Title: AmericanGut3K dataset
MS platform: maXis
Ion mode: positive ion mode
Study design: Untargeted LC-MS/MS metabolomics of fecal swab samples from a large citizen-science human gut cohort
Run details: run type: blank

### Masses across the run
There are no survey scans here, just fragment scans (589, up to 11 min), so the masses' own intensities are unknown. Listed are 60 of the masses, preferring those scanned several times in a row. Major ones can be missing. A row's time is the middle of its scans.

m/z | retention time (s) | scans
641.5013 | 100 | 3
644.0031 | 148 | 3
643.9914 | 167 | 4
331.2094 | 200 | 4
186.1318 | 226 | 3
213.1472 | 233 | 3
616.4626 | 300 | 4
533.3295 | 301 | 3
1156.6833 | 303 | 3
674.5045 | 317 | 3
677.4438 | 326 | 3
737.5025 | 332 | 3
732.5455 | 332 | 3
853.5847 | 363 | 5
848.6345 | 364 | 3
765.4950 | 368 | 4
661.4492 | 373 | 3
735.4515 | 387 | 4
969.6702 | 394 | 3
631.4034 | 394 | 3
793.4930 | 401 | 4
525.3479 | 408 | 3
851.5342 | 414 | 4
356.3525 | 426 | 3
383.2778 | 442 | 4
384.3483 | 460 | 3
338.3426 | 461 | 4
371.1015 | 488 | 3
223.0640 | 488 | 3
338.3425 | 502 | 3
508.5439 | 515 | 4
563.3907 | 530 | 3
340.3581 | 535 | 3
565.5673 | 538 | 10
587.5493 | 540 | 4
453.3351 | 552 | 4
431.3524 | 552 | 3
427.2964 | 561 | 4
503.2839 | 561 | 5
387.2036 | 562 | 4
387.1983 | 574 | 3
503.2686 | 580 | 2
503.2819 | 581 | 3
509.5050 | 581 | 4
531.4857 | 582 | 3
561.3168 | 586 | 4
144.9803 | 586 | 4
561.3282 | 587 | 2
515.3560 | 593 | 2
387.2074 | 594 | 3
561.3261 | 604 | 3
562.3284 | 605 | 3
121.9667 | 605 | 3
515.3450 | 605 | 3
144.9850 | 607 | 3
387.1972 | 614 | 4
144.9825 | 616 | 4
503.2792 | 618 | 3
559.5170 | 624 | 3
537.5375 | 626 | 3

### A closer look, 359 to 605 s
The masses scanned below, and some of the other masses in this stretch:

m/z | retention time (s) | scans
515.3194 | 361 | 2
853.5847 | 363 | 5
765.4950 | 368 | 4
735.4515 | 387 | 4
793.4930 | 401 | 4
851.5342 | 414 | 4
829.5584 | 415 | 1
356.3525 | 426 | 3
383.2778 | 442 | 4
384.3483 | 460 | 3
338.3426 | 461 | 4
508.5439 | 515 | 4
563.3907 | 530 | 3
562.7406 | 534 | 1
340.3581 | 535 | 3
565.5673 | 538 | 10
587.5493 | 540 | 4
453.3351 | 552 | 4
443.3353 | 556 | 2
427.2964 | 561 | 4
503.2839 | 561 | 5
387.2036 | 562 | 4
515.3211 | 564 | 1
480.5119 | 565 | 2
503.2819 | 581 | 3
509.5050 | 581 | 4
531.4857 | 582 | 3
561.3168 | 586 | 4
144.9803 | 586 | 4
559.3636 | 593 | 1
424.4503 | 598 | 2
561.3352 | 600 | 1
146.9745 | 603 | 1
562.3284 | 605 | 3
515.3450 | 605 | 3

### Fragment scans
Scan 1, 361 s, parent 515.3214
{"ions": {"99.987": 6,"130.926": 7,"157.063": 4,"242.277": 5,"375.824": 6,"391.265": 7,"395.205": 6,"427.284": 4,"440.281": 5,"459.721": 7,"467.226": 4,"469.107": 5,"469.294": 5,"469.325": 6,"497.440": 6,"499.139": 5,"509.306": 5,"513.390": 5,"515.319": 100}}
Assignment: Ion formula probably C27H47O9+. This ion alone may not settle the call.

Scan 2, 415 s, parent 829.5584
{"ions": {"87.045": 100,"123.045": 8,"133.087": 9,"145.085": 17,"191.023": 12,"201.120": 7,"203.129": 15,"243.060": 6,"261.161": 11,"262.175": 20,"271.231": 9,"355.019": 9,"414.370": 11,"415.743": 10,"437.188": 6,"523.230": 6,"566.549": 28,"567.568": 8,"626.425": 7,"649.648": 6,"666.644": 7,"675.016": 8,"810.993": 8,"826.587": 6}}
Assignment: Small ions: 133.087 C6H13O3+, 123.045 C7H7O2+, 87.045 C4H7O2+.

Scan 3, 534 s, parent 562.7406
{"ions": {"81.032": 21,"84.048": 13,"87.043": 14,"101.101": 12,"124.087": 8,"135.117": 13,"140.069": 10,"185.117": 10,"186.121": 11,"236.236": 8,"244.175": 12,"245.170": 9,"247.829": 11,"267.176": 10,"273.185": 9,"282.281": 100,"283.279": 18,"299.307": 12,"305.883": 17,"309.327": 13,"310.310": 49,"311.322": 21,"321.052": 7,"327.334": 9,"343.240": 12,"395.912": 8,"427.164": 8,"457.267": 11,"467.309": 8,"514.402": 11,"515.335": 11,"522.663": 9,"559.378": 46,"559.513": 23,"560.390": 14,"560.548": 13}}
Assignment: Small ions: 135.117 C10H15+, 87.043 C4H7O2+.

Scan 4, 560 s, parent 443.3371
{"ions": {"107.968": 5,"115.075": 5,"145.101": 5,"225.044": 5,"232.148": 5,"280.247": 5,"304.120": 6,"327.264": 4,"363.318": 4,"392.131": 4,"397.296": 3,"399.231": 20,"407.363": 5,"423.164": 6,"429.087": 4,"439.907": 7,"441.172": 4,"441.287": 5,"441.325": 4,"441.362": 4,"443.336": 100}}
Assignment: Precursor loses C2H6O to 397.296. Small ions: 145.101 C11H13+.

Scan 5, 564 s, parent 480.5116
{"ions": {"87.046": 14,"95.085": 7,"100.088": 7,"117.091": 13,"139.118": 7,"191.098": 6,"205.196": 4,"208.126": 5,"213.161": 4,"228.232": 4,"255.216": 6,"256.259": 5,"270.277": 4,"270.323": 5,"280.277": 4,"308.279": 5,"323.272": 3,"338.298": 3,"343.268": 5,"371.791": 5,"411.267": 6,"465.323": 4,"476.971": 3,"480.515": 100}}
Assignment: Ion formula probably C32H66NO+. This scan alone may not settle the call.

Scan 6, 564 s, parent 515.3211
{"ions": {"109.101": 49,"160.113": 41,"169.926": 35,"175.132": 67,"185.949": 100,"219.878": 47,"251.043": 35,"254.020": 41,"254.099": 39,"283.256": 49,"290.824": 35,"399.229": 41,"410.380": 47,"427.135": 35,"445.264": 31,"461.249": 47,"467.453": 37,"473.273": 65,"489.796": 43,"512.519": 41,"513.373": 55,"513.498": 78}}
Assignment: Ion formula probably C27H47O9+. This scan alone may not settle the call.

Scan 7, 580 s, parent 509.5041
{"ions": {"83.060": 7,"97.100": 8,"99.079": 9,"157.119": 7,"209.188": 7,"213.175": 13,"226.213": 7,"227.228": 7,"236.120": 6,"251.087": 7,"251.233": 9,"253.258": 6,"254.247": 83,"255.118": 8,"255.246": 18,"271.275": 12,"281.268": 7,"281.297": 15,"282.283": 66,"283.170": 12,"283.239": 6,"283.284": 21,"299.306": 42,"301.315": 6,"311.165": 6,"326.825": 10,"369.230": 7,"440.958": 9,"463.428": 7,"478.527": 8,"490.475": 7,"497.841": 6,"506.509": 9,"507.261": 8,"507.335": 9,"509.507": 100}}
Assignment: Small ions: 97.100 C7H13+, 83.060 C4H7N2+.

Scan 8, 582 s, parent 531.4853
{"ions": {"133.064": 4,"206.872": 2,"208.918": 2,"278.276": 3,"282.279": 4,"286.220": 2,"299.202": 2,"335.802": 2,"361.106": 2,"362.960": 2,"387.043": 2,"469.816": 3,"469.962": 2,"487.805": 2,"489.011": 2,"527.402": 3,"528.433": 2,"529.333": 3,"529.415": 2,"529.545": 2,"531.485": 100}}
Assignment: Ion formula probably C32H64N2NaO2+. This ion alone may not settle the call.

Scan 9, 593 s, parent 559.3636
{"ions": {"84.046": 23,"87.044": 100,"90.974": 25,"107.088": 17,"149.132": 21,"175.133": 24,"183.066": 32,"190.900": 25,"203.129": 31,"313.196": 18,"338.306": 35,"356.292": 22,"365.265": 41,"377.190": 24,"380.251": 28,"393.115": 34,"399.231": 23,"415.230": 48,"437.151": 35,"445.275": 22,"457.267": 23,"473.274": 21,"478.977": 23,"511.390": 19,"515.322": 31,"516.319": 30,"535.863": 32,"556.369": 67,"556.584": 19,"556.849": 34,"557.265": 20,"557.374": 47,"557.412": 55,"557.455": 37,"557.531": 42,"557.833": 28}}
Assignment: Ion formula probably C33H51O7+.

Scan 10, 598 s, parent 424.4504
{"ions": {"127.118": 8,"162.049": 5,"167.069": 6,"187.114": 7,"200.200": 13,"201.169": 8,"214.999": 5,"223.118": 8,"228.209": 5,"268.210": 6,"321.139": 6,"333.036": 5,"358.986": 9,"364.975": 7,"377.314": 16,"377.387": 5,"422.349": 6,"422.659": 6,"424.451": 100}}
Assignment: Ion formula probably C28H58NO+. This scan alone may not settle the call.

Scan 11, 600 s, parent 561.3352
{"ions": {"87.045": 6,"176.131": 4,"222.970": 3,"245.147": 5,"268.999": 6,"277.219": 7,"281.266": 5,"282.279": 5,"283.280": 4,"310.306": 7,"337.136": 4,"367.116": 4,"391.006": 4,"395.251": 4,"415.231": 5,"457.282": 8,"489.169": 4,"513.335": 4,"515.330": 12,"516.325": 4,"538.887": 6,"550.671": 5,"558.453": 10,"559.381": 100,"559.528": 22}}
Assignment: Precursor loses CH2O2 to 515.330. Small ions: 87.045 C4H7O2+.

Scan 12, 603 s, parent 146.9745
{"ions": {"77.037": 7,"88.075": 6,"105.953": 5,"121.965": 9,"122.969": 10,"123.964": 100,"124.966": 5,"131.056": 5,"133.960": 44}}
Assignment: Reads as inorganic or metal-containing ion. (p = 0.80)

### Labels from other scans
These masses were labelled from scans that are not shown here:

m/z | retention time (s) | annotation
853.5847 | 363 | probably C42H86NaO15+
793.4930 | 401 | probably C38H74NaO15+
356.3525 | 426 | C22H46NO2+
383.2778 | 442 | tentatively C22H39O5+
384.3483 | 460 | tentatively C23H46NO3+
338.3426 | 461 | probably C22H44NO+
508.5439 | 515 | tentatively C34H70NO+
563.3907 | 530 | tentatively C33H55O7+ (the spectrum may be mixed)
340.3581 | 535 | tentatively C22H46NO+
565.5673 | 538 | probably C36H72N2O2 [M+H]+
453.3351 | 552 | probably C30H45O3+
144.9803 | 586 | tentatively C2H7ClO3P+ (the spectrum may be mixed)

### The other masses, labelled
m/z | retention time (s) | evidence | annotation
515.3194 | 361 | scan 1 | tentatively C27H47O9+
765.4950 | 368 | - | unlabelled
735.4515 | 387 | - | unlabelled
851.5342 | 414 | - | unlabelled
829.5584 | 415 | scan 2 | unlabelled
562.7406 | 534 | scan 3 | unlabelled
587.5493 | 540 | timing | probably [M+Na]+ of the molecule that gives 565.5673 (C36H72N2O2)
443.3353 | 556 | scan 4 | unlabelled
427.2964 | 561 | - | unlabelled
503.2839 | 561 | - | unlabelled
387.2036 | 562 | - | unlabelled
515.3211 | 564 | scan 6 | tentatively C27H47O9+
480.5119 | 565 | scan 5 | tentatively C32H66NO+
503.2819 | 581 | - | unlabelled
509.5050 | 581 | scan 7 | unlabelled
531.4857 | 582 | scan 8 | tentatively C32H64N2NaO2+
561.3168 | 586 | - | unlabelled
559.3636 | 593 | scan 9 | tentatively C33H51O7+
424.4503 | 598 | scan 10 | tentatively C28H58NO+
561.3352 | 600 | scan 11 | unlabelled
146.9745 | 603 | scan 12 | probably an inorganic or metal-containing ion
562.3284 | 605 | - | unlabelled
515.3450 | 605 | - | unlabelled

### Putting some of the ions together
- At 538 s, 2 masses probably come from one molecule, C36H72N2O2: 565.5673 [M+H]+ and 587.5493 [M+Na]+.